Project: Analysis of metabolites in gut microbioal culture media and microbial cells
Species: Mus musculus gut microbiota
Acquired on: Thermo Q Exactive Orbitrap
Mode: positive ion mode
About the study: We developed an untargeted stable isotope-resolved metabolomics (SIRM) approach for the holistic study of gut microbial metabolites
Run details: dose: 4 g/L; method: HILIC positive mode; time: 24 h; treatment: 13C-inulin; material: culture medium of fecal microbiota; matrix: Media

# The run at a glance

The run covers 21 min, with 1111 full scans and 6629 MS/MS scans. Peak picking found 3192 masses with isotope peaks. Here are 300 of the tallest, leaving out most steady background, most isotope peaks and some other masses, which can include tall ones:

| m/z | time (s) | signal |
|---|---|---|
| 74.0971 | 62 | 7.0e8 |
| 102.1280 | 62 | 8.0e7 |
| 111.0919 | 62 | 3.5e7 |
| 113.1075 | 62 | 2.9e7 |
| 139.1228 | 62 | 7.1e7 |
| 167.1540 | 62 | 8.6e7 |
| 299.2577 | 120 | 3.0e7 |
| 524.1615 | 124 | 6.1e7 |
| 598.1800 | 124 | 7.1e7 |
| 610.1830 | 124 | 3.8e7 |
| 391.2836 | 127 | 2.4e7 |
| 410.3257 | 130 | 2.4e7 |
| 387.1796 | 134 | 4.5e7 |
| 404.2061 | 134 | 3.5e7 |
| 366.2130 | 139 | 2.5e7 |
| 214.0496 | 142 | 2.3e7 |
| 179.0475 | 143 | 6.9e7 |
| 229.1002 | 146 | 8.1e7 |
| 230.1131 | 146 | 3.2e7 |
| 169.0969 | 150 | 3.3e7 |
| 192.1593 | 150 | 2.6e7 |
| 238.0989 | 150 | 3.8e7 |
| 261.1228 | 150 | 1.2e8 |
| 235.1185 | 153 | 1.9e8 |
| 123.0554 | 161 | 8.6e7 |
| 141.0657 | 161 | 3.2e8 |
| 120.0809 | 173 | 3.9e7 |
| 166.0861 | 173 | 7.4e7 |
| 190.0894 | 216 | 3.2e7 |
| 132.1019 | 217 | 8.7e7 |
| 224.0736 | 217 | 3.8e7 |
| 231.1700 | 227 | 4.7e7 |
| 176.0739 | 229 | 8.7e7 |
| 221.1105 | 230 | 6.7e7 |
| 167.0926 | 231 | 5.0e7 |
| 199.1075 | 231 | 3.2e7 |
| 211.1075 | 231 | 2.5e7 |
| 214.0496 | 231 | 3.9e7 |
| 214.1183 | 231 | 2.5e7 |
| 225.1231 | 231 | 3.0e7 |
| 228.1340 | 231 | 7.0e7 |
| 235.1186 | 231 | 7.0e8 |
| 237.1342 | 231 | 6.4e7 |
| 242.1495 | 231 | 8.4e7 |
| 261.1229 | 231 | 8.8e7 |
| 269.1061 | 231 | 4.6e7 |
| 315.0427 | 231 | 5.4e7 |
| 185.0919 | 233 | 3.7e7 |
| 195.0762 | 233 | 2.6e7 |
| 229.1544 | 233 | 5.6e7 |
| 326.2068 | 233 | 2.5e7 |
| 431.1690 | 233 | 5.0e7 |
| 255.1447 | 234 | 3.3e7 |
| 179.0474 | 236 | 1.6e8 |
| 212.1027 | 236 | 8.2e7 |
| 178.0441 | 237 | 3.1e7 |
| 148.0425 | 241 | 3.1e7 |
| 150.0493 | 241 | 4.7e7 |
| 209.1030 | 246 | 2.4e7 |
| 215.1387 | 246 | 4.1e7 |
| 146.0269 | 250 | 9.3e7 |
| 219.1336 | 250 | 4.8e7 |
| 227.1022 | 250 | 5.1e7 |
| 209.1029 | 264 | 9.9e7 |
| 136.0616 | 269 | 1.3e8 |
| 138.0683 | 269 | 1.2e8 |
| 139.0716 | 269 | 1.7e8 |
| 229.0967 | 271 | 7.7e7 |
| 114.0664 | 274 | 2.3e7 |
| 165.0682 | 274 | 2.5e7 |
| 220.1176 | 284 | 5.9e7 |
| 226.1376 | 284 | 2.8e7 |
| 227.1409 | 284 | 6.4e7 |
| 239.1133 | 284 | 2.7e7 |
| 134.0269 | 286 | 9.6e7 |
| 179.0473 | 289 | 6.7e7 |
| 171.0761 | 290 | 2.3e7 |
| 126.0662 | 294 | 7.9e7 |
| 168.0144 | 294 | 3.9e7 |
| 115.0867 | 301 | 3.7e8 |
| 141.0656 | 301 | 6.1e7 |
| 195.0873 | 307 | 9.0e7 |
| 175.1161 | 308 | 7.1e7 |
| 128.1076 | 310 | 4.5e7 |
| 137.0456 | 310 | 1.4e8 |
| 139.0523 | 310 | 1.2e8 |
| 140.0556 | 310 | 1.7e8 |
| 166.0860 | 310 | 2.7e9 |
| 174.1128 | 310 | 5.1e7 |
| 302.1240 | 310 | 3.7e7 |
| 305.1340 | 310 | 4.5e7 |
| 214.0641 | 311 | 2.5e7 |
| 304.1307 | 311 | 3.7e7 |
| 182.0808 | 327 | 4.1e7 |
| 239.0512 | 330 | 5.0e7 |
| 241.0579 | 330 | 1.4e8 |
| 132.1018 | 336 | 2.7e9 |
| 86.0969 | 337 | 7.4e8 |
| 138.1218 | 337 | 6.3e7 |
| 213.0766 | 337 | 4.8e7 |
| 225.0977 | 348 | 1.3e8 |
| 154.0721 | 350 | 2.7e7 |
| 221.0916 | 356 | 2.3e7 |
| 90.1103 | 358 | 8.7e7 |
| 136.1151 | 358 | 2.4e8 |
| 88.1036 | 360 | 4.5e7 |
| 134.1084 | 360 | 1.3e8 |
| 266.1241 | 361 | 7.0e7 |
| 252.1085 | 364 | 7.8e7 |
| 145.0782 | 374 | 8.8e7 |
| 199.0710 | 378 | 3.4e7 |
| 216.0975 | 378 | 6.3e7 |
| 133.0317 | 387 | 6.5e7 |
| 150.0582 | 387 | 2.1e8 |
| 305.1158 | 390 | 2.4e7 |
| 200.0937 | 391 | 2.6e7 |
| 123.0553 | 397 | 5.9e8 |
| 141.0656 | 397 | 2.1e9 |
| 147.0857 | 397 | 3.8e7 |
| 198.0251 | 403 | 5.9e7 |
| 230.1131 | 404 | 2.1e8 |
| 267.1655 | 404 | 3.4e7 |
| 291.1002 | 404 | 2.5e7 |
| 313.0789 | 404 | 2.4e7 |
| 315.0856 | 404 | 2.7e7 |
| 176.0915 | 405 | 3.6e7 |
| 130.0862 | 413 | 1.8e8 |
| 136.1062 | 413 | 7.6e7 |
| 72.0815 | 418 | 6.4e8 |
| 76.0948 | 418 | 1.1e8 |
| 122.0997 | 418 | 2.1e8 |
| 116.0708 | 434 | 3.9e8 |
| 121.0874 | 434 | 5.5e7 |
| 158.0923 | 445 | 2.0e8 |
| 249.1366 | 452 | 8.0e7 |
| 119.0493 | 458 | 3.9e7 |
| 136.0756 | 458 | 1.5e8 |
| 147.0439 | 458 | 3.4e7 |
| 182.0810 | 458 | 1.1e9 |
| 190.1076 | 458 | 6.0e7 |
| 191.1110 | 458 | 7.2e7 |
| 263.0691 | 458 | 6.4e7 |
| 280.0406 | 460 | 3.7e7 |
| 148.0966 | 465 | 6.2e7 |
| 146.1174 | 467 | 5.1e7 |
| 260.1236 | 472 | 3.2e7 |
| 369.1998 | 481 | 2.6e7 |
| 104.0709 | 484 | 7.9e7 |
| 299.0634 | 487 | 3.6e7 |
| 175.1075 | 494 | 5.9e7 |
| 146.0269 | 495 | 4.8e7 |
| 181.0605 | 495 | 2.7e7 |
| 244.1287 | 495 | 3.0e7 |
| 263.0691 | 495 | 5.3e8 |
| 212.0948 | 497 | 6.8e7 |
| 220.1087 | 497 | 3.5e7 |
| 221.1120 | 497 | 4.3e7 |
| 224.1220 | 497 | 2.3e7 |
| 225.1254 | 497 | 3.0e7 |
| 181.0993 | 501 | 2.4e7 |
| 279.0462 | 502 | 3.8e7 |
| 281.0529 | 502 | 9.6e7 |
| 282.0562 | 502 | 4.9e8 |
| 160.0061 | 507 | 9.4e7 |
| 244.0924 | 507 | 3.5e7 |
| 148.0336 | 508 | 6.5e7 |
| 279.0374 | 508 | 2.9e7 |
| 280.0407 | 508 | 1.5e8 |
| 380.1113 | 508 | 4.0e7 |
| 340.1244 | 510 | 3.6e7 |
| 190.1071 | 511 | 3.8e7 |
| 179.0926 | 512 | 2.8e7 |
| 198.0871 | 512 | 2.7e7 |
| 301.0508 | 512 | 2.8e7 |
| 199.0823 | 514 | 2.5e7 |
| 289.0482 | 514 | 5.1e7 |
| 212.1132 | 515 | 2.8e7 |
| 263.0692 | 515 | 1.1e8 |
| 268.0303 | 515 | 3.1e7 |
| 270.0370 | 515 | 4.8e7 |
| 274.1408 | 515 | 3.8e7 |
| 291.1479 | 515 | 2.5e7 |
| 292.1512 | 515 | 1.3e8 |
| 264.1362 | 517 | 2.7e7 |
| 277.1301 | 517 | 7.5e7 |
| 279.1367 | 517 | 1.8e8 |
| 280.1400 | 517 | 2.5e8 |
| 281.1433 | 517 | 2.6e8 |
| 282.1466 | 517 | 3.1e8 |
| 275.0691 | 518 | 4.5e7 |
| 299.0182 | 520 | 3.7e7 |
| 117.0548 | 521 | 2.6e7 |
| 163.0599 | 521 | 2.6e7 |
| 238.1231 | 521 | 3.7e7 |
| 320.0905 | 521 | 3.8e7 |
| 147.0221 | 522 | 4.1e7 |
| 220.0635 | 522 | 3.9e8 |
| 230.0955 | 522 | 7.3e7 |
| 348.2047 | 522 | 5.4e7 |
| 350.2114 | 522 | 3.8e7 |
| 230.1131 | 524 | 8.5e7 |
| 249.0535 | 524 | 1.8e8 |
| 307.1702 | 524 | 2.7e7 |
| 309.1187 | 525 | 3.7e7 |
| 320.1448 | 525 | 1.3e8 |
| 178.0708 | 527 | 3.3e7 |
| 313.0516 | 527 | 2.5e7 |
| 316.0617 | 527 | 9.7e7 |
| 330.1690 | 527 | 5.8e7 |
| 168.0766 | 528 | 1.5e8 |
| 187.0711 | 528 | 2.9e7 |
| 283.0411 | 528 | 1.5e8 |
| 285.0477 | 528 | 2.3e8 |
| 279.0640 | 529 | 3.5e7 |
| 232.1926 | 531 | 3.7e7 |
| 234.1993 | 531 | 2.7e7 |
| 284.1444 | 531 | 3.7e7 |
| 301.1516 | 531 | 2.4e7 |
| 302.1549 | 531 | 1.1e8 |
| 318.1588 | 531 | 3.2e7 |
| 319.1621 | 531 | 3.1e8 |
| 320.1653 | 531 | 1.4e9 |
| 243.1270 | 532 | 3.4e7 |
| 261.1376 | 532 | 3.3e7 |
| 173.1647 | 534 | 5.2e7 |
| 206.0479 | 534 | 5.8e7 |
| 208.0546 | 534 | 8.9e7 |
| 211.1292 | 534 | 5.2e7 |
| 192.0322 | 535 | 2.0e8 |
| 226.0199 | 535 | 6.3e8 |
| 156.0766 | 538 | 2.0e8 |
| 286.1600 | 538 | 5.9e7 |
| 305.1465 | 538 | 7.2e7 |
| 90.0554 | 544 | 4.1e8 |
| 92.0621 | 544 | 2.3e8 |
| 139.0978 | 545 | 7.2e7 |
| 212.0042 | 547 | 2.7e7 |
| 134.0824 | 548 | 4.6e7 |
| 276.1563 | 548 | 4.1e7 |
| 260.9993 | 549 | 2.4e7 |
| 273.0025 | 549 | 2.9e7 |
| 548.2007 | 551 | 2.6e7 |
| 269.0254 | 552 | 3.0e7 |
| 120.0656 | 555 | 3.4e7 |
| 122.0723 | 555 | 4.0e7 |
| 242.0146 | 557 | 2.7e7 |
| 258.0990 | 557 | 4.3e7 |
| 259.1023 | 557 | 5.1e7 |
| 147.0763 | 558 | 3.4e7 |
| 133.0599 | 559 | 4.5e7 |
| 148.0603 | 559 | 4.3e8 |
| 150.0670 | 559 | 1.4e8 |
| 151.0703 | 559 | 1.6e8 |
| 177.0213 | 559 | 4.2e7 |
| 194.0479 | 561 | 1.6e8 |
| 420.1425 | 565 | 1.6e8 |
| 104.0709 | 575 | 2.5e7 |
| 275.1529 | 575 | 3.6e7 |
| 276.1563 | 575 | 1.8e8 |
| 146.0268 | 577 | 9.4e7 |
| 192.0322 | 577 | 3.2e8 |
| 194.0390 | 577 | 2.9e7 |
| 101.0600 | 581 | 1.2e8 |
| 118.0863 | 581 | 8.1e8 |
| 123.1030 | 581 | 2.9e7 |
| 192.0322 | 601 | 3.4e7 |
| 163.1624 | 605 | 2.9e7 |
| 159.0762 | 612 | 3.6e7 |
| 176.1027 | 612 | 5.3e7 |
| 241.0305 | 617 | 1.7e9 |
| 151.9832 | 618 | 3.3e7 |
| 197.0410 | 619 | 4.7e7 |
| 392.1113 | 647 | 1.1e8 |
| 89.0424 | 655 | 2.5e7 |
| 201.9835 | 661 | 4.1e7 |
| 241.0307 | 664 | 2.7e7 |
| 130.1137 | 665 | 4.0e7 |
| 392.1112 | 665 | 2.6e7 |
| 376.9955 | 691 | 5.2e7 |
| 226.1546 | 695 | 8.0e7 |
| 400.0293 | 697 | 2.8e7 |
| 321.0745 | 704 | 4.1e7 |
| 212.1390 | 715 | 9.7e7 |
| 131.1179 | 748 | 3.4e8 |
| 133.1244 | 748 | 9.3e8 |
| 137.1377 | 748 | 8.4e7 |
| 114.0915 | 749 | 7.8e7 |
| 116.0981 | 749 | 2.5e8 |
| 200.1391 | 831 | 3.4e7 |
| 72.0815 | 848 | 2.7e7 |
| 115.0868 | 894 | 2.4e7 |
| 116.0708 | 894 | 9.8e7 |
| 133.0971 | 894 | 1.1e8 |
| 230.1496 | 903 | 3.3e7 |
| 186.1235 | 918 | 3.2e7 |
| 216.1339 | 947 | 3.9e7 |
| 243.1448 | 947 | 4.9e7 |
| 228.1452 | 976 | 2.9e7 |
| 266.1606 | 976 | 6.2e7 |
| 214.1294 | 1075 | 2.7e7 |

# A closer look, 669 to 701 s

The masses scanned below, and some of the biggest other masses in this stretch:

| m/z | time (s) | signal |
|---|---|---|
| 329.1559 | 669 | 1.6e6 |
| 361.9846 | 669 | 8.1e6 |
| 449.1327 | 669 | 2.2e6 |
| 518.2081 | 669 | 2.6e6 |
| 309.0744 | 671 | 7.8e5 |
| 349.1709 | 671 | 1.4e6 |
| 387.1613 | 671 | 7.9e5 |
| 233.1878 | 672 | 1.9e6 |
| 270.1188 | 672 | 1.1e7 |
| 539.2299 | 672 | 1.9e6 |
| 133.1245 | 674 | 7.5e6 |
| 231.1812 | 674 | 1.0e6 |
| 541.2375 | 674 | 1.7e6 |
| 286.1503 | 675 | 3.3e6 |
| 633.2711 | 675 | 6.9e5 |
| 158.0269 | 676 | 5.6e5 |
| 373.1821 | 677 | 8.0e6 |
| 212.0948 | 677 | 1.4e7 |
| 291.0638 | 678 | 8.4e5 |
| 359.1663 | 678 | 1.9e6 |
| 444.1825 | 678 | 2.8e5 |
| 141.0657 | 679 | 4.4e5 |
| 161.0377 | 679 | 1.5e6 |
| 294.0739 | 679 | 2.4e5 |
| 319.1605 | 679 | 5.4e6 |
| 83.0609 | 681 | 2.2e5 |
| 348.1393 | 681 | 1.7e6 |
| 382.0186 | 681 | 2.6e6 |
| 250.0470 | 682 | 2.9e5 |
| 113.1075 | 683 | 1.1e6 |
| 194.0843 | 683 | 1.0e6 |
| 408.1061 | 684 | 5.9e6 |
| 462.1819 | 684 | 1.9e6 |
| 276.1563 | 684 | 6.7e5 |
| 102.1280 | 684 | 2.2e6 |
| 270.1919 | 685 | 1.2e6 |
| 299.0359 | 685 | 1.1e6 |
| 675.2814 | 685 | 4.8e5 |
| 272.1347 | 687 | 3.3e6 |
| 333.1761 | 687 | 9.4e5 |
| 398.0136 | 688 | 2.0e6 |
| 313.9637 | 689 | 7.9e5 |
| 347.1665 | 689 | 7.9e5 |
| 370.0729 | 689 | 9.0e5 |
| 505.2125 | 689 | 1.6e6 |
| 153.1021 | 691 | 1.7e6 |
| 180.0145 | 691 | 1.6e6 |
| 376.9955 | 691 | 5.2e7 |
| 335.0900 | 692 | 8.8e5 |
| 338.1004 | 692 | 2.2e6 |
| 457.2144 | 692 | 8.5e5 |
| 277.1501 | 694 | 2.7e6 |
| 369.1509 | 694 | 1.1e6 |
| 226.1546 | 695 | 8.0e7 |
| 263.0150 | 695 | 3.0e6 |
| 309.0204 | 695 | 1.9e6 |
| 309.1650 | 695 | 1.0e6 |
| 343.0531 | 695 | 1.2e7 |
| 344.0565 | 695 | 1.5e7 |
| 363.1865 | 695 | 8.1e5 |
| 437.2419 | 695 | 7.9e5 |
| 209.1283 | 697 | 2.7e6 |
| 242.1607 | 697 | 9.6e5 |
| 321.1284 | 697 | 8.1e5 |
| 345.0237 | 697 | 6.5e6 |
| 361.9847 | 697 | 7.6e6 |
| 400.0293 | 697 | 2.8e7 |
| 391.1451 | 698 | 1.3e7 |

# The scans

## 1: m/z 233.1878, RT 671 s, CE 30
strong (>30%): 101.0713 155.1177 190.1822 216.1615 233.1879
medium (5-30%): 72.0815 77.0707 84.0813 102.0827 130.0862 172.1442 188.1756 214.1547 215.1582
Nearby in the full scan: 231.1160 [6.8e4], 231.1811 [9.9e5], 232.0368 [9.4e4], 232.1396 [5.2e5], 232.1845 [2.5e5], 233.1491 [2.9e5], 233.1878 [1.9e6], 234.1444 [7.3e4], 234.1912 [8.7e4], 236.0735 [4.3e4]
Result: Mass differences fit NH3 to 216.1615, HNCO to 190.1822. Small ions: 130.0862 C6H12NO2+, 101.0713 C4H9N2O+, 84.0813 C5H10N+, 77.0707 C2H9N2O+, 72.0815 C4H10N+.

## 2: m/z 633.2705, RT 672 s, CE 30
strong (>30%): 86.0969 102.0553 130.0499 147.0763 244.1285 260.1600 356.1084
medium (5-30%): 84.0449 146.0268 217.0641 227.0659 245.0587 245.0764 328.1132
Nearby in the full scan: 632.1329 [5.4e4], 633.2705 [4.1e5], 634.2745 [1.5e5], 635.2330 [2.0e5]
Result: Candidate ion formulas, none certain: C32H40F3N4O4S+, score 0.18. Small ions: 147.0763 C5H11N2O3+, 130.0499 C5H8NO3+, 102.0553 C4H8NO2+, 86.0969 C5H12N+, 84.0449 C4H6NO+.

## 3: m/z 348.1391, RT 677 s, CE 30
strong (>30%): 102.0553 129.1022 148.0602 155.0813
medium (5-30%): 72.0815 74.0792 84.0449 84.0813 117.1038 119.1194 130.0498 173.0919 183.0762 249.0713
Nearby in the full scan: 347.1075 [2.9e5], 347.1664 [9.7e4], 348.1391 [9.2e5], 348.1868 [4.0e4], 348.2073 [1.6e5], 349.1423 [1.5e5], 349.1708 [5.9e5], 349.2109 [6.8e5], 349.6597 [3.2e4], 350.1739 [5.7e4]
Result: Tentative composition C13H22N3O8+.
Assigned peaks: 249.0713 C8H13N2O7+ (loss of C5H9NO); 183.0762 C8H11N2O3+; 173.0919 C7H13N2O3+; 155.0813 C7H11N2O2+; 148.0602 C5H10NO4+; 130.0498 C5H8NO3+; 129.1022 C6H13N2O+; 102.0553 C4H8NO2+; 84.0813 C5H10N+; 84.0449 C4H6NO+; 72.0815 C4H10N+
Structure candidates for C13H21N3O8 [M+H]+, most likely first: Ala-Glu-Glu, CC(N)C(=O)NC(CCC(=O)O)C(=O)NC(CCC(=O)O)C(=O)O (14%); Glu-Ala-Glu, CC(NC(=O)C(N)CCC(=O)O)C(=O)NC(CCC(=O)O)C(=O)O (10%); Glu-Glu-Ala, CC(NC(=O)C(CCC(=O)O)NC(=O)C(N)CCC(=O)O)C(=O)O (6%); not listed (70%)

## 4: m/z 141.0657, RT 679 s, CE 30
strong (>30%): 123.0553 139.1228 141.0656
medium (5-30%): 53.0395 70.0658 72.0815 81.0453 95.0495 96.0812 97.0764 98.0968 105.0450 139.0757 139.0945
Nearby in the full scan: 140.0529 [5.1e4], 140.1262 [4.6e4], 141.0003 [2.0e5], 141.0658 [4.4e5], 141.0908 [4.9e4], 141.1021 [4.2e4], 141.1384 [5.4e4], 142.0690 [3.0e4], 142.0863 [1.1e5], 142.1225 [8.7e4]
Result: C6H9N2O2+; most likely C6H8N2O2 as [M+H]+. No structure assigned.
Assigned peaks: 141.0656 C6H9N2O2+ precursor; 123.0553 C6H7N2O+ (loss of H2O); 105.0450 C6H5N2+ (loss of 2 H2O); 97.0764 C5H9N2+ (loss of CO2); 81.0453 C4H5N2+ (loss of C2H4O2); 70.0658 C4H8N+ (loss of C2HNO2); 53.0395 C4H5+ (loss of C2H4N2O2)
Structure candidates for C6H8N2O2 [M+H]+, most likely first: imidazole propionate, O=C(O)CCc1c[nH]cn1 (19%); not listed (81%)

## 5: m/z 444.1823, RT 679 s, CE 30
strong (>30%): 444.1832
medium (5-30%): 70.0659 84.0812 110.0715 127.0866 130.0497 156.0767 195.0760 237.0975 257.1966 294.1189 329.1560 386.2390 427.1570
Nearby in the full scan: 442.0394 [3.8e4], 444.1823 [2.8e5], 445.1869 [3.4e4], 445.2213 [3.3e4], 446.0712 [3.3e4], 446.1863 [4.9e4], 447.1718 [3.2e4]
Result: Mass differences fit NH3 to 427.1570. Small ions: 156.0767 C6H10N3O2+, 130.0497 C5H8NO3+, 127.0866 C6H11N2O+, 110.0715 C5H8N3+, 84.0812 C5H10N+.

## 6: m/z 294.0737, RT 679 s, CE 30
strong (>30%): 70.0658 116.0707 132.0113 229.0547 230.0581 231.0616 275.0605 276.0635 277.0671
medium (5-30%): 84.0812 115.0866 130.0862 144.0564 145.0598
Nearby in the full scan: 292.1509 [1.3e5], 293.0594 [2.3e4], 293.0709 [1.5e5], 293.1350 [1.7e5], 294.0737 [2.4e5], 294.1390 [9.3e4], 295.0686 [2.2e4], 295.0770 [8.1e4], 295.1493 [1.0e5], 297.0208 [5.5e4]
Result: Mass differences fit H2O to 276.0635, CH2O2 + H2O to 230.0581. Small ions: 130.0862 C6H12NO2+, 116.0707 C5H10NO2+, 115.0866 C5H11N2O+, 84.0812 C5H10N+, 70.0658 C4H8N+.

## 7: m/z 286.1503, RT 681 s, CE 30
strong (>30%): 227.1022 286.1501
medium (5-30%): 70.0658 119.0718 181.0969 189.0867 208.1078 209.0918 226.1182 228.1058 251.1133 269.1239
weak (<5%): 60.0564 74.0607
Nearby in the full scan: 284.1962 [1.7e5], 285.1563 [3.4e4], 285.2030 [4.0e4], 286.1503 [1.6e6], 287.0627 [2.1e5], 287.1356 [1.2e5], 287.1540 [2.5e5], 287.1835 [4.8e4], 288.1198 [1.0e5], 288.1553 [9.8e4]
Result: C11H20N5O4+; most likely C11H19N5O4 as [M+H]+. No structure assigned.
Assigned peaks: 286.1501 C11H20N5O4+ precursor; 269.1239 C11H17N4O4+ (loss of NH3); 251.1133 C11H15N4O3+ (loss of H2O + NH3); 227.1022 C10H15N2O4+ (loss of CH5N3); 226.1182 C10H16N3O3+ (loss of CH4N2O); 209.0918 C10H13N2O3+ (loss of CH7N3O); 208.1078 C10H14N3O2+ (loss of CH6N2O2); 189.0867 C7H13N2O4+ (loss of C4H7N3); 181.0969 C9H13N2O2+; 74.0607 C3H8NO+; 70.0658 C4H8N+
Structure candidates for C11H19N5O4 [M+H]+, most likely first: cyclo(L-arginyl-glutamyl), N=C(N)NCCCC1NC(=O)C(CCC(=O)O)NC1=O (50%); NC(N)=NCCCC(NC(=O)C1CCC(=O)N1)C(=O)O (3%); not listed (47%)

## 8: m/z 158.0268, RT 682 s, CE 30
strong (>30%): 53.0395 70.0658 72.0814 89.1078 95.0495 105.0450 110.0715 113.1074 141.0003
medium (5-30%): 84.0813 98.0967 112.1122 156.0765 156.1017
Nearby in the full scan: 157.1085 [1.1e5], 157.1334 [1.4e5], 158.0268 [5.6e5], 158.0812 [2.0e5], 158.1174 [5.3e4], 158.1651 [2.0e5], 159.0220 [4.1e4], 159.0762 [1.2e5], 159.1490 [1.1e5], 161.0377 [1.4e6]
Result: Likely Benzenesulfonamide, NS(=O)(=O)c1ccccc1 or a close isomer (C6H7NO2S, [M+H]+). Some main peaks are unassigned, so the spectrum may be mixed.

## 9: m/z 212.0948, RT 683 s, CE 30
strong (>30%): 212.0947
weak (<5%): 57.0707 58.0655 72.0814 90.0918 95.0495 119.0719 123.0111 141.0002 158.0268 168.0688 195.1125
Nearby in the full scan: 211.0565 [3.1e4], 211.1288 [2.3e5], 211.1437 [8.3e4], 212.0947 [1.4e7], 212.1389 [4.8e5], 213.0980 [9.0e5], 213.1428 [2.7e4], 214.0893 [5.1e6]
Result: Tentative composition C7H18NO4S+.
Assigned peaks: 212.0947 C7H18NO4S+ precursor; 168.0688 C5H14NO3S+ (loss of C2H4O); 123.0111 C3H7O3S+ (loss of C4H11NO); 95.0495 C6H7O+; 90.0918 C4H12NO+; 72.0814 C4H10N+; 58.0655 C3H8N+; 57.0707 C4H9+
Structure candidates for C7H17NO4S [M+H]+, most likely first: C[N+](C)(CCO)CCCS(=O)(=O)[O-] (28%); CCN(CCO)CCCS(=O)(=O)O (in silico) (3%); not listed (69%)

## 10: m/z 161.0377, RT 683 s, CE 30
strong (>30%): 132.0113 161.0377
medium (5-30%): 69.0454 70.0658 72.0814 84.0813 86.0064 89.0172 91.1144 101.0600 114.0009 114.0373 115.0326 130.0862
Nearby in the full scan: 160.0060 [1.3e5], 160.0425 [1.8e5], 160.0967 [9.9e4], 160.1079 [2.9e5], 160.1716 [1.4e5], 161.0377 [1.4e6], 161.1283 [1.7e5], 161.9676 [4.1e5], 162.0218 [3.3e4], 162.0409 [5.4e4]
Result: Composition C5H9N2O2S+; not identified further.
Assigned peaks: 161.0377 C5H9N2O2S+ precursor; 132.0113 C4H6NO2S+ (loss of CH3N); 115.0326 C4H7N2S+ (loss of CH2O2); 114.0009 C4H4NOS+ (loss of CH5NO); 101.0600 C5H9O2+ (loss of N2S); 89.0172 C2H5N2S+ (loss of C3H4O2); 86.0064 C3H4NS+ (loss of C2H5NO2); 70.0658 C4H8N+ (loss of CHNO2S); 69.0454 C3H5N2+ (loss of C2H4O2S)

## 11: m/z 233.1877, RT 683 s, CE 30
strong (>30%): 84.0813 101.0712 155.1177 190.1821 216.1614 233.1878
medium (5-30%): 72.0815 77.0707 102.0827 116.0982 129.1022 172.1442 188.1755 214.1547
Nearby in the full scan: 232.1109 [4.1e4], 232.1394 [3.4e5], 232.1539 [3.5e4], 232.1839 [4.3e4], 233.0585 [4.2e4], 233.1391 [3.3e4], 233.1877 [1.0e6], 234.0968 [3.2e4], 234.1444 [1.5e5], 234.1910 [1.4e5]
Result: Tentative composition C10H23N4O2+. The selected precursor is its M+2 isotope peak.

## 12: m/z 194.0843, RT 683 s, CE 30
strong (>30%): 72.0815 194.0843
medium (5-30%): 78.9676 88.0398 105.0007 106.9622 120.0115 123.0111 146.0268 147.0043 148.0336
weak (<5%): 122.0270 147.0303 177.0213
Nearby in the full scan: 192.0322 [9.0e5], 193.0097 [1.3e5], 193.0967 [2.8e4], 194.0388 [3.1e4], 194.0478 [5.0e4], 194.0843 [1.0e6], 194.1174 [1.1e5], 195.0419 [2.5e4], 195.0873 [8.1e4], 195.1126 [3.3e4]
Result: Tentative composition C7H16NO3S+.
Assigned peaks: 194.0843 C7H16NO3S+ precursor; 146.0268 C5H8NO2S+; 123.0111 C3H7O3S+ (loss of C4H9N); 122.0270 C3H8NO2S+ (loss of C4H8O); 120.0115 C3H6NO2S+ (loss of C4H10O); 105.0007 C3H5O2S+ (loss of C4H11NO); 88.0398 C3H6NO2+; 72.0815 C4H10N+

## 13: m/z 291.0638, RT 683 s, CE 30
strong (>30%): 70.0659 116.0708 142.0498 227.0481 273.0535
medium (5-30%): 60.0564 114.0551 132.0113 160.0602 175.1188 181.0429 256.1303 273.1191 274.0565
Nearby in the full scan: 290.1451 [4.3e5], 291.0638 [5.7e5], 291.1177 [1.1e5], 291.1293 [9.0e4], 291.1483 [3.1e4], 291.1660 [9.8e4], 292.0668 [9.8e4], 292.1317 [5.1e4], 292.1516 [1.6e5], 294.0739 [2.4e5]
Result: Mass differences fit H2O to 273.0535, CH2O2 + H2O to 227.0481. Small ions: 142.0498 C6H8NO3+, 116.0708 C5H10NO2+, 114.0551 C5H8NO2+.

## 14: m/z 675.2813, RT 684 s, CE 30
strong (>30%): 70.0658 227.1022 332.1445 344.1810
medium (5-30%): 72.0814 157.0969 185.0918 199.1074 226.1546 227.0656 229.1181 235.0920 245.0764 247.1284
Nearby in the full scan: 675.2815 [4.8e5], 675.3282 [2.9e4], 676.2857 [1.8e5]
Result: Small ions: 72.0814 C4H10N+, 70.0658 C4H8N+.

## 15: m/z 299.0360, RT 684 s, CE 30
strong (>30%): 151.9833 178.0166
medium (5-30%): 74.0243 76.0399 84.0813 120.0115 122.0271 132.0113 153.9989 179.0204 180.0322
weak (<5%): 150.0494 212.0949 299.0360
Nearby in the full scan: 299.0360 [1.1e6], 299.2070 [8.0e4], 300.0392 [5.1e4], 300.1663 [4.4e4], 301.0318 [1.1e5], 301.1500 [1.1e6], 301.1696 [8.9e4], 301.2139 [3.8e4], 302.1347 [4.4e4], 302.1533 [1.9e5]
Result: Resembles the [M+H]+ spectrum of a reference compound (CC(NC(CSSCC(N)C(=O)O)C(=O)O)C(=O)O, m/z 313.0523); the precursor differs by -CH2. Likely C8H14N2O6S2, observed as [M+H]+. Probably one CH2 fewer (demethylated form or lower homolog); the site is not known. The link is tentative.
Assigned peaks: 299.0360 C8H15N2O6S2+ precursor; 180.0322 C5H10NO4S+; 178.0166 C5H8NO4S+; 153.9989 C3H8NO2S2+; 151.9833 C3H6NO2S2+; 132.0113 C4H6NO2S+; 122.0271 C3H8NO2S+; 120.0115 C3H6NO2S+; 76.0399 C2H6NO2+; 74.0243 C2H4NO2+

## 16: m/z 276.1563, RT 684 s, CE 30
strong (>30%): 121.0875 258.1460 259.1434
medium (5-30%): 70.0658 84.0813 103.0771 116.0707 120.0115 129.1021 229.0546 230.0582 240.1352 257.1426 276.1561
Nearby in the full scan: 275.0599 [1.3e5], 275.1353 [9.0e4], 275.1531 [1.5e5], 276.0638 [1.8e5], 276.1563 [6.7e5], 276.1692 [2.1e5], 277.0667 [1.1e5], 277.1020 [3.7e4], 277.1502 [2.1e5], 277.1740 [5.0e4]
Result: C11H22N3O5+; most likely C11H21N3O5 as [M+H]+. No structure assigned. This scan alone may not settle the call.
Assigned peaks: 276.1561 C11H22N3O5+ precursor; 258.1460 C11H20N3O4+ (loss of H2O); 240.1352 C11H18N3O3+ (loss of 2 H2O); 129.1021 C6H13N2O+; 116.0707 C5H10NO2+; 84.0813 C5H10N+; 70.0658 C4H8N+
Structure candidates for C11H21N3O5 [M+H]+, most likely first: gamma-Glutamyllysine, NCCCCC(NC(=O)CCC(N)C(=O)O)C(=O)O (13%); lysylglutamic acid, NCCCCC(N)C(=O)NC(CCC(=O)O)C(=O)O (7%); not listed (80%)

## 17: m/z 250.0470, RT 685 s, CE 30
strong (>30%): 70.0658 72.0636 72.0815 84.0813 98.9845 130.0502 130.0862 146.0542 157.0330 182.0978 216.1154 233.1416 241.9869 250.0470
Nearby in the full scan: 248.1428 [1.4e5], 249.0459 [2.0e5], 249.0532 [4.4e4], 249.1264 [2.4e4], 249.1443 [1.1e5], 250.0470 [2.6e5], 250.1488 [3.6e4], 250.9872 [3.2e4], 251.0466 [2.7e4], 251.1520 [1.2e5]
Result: Tentative composition C8H13NO6P+.

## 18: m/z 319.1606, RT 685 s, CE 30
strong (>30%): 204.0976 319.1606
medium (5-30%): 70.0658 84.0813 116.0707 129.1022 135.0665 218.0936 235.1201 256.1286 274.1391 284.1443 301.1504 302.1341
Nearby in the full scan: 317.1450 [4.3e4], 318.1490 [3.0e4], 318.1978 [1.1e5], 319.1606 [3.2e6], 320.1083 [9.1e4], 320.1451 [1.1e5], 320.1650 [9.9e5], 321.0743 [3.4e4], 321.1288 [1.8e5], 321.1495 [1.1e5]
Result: C12H23N4O6+; most likely C12H22N4O6 as [M+H]+. No structure assigned.
Assigned peaks: 319.1606 C12H23N4O6+ precursor; 302.1341 C12H20N3O6+ (loss of NH3); 301.1504 C12H21N4O5+ (loss of H2O); 274.1391 C11H20N3O5+ (loss of CH3NO); 256.1286 C11H18N3O4+ (loss of CH5NO2); 235.1201 C11H15N4O2+; 204.0976 C7H14N3O4+; 135.0665 C6H7N4+; 129.1022 C6H13N2O+; 116.0707 C5H10NO2+; 84.0813 C5H10N+; 70.0658 C4H8N+

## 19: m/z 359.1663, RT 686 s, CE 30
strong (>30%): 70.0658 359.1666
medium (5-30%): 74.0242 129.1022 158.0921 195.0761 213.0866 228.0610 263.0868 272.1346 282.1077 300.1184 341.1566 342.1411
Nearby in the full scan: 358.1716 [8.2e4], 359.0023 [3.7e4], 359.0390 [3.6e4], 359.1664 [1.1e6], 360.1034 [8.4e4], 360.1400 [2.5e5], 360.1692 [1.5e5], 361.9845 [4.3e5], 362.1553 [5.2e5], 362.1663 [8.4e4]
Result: C13H23N6O6+; most likely C13H22N6O6 as [M+H]+. No structure assigned. This scan alone may not settle the call.
Assigned peaks: 359.1666 C13H23N6O6+ precursor; 342.1411 C13H20N5O6+ (loss of NH3); 341.1566 C13H21N6O5+ (loss of H2O); 300.1184 C12H18N3O6+ (loss of CH5N3); 272.1346 C10H18N5O4+ (loss of C3H5NO2); 263.0868 C7H13N5O6+•; 228.0610 C8H10N3O5+; 213.0866 C9H13N2O4+; 195.0761 C9H11N2O3+; 158.0921 C6H12N3O2+; 129.1022 C6H13N2O+; 74.0242 C2H4NO2+; 70.0658 C4H8N+
Structure candidates for C13H22N6O6 [M+H]+, most likely first: NC(N)=NCCCC1NC(=O)C(CC(=O)NC(CO)C(=O)O)NC1=O (in silico) (10%); not listed (90%)

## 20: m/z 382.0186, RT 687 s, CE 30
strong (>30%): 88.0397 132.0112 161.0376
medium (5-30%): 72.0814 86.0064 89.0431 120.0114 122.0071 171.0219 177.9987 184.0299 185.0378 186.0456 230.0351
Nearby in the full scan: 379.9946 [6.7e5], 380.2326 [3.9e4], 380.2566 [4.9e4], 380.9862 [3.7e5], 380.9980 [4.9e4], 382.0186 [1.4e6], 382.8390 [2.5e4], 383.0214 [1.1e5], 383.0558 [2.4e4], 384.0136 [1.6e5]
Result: Tentative composition C11H16N3O6S3+. This ion alone may not settle the call.
Assigned peaks: 230.0351 C8H10N2O4S+•; 186.0456 C7H10N2O2S+•; 185.0378 C7H9N2O2S+; 184.0299 C7H8N2O2S+•; 177.9987 C5H8NO2S2+; 171.0219 C6H7N2O2S+; 161.0376 C5H9N2O2S+; 132.0112 C4H6NO2S+; 120.0114 C3H6NO2S+; 88.0397 C3H6NO2+; 86.0064 C3H4NS+; 72.0814 C4H10N+

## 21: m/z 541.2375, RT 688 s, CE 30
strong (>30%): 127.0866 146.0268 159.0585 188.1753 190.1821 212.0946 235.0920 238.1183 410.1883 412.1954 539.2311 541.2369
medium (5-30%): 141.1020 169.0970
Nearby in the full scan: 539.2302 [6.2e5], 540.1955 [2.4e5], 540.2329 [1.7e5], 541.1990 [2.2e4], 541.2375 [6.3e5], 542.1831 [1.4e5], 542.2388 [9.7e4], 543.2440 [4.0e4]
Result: Mass differences fit C5H7NO3 to 412.1954. Small ions: 141.1020 C7H13N2O+, 127.0866 C6H11N2O+.

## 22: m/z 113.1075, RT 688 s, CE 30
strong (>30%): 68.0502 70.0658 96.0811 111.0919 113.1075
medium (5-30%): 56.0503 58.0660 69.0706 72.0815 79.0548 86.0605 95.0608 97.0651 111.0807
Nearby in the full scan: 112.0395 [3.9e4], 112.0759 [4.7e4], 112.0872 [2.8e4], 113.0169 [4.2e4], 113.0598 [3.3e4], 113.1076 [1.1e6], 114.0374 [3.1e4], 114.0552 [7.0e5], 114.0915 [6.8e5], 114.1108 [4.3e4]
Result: Composition C6H13N2+; not identified further.
Assigned peaks: 113.1075 C6H13N2+ precursor; 96.0811 C6H10N+ (loss of NH3); 72.0815 C4H10N+ (loss of C2H3N); 70.0658 C4H8N+ (loss of C2H5N); 69.0706 C5H9+ (loss of CH4N2); 68.0502 C4H6N+ (loss of C2H7N); 58.0660 C3H8N+ (loss of C3H5N); 56.0503 C3H6N+ (loss of C3H7N)

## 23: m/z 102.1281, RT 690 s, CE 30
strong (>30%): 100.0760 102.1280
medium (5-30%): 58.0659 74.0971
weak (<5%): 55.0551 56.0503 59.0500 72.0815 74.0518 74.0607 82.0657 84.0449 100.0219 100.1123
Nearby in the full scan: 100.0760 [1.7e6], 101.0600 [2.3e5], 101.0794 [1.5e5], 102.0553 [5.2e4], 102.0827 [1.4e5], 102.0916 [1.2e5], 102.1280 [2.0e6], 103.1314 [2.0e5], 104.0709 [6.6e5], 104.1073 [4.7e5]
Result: Tentative composition C6H16N+. This spectrum alone may not be enough to confirm it.

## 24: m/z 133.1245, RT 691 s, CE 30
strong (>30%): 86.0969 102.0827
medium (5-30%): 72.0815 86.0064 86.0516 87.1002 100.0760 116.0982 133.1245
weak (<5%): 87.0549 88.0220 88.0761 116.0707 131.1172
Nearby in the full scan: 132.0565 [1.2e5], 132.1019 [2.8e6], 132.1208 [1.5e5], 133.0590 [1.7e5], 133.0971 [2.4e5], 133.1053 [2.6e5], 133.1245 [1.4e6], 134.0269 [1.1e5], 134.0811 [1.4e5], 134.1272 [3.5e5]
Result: Composition C6H15N2O+; not identified further. The selected precursor is its M+2 isotope peak.

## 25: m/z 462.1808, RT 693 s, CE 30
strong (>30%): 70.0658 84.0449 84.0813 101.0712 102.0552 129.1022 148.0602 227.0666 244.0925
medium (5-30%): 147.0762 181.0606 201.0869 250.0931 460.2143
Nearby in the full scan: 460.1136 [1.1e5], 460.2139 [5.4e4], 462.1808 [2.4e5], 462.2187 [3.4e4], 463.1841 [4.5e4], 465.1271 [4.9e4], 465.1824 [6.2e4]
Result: Small ions: 147.0762 C5H11N2O3+, 129.1022 C6H13N2O+, 102.0552 C4H8NO2+, 101.0712 C4H9N2O+, 84.0813 C5H10N+, 84.0449 C4H6NO+, 70.0658 C4H8N+.

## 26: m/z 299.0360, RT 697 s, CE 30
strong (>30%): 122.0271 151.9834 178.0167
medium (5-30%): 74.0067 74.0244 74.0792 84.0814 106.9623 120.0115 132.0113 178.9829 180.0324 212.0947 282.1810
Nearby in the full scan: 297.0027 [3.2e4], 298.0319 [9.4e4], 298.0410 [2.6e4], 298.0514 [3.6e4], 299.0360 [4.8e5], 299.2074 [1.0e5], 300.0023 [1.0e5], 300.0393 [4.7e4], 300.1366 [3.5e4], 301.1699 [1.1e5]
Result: Tentative composition C8H15N2O6S2+.
Assigned peaks: 180.0324 C5H10NO4S+; 178.9829 C5H7O3S2+; 178.0167 C5H8NO4S+; 151.9834 C3H6NO2S2+; 132.0113 C4H6NO2S+; 122.0271 C3H8NO2S+; 120.0115 C3H6NO2S+; 106.9623 C2H3OS2+; 84.0814 C5H10N+; 74.0244 C2H4NO2+; 74.0067 C2H4NS+

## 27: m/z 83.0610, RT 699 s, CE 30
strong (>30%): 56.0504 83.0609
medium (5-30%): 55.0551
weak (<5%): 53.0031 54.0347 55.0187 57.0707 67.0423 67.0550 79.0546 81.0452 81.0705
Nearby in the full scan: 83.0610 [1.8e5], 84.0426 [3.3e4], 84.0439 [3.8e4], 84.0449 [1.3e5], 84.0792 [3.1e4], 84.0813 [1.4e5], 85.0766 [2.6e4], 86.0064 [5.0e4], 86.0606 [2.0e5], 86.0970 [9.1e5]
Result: Mass differences fit HCN to 56.0504.

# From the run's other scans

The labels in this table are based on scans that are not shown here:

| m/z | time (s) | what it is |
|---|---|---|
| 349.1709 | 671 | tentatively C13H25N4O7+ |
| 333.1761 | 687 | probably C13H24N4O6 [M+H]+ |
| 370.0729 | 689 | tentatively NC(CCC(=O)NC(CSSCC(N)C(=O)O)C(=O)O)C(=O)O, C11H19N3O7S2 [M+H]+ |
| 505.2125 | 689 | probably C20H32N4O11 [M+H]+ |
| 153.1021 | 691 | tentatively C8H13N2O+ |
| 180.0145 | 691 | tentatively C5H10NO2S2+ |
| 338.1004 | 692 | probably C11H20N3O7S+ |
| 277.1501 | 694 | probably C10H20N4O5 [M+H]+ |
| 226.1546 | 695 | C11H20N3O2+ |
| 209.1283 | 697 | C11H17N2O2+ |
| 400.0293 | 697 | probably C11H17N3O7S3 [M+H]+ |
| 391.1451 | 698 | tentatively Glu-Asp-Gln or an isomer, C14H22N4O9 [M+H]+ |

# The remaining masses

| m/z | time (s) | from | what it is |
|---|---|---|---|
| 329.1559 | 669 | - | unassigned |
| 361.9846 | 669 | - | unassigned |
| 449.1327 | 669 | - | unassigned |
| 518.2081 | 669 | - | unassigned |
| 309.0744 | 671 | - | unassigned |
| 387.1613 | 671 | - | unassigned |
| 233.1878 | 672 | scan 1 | unassigned |
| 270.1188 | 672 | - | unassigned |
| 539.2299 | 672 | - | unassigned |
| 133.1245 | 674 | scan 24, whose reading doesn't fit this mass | unassigned |
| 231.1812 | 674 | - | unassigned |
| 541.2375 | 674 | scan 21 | unassigned |
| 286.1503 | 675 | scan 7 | probably C11H19N5O4 [M+H]+ |
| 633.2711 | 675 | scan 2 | unassigned |
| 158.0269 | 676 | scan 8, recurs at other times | likely Benzenesulfonamide or an isomer, C6H7NO2S [M+H]+ (the spectrum may be mixed) (perhaps background, or a peak's tail) |
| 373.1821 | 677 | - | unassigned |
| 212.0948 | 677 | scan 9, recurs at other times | tentatively C7H18NO4S+ (perhaps background, or a peak's tail) |
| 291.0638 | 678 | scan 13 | unassigned |
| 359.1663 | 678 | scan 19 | probably C13H22N6O6 [M+H]+ |
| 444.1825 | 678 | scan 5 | unassigned |
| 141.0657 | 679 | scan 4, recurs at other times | probably C6H8N2O2 [M+H]+ (perhaps background, or a peak's tail) |
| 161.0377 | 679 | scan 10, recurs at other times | C5H9N2O2S+ (perhaps background, or a peak's tail) |
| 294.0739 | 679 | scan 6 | unassigned |
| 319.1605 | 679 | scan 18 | probably C12H22N4O6 [M+H]+ |
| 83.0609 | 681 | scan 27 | unassigned |
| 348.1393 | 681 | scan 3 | tentatively C13H22N3O8+ |
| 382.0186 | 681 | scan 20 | tentatively C11H16N3O6S3+ |
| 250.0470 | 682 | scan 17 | tentatively C8H13NO6P+ |
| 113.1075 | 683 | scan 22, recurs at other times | C6H13N2+ (perhaps background, or a peak's tail) |
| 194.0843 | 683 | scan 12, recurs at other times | tentatively C7H16NO3S+ (perhaps background, or a peak's tail) |
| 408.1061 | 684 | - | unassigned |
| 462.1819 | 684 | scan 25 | unassigned |
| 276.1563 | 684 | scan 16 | probably C11H21N3O5 [M+H]+ |
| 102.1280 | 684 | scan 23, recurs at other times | tentatively C6H16N+ (perhaps background, or a peak's tail) |
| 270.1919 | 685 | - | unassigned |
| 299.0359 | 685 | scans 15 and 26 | probably C8H14N2O6S2 [M+H]+ |
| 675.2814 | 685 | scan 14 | unassigned |
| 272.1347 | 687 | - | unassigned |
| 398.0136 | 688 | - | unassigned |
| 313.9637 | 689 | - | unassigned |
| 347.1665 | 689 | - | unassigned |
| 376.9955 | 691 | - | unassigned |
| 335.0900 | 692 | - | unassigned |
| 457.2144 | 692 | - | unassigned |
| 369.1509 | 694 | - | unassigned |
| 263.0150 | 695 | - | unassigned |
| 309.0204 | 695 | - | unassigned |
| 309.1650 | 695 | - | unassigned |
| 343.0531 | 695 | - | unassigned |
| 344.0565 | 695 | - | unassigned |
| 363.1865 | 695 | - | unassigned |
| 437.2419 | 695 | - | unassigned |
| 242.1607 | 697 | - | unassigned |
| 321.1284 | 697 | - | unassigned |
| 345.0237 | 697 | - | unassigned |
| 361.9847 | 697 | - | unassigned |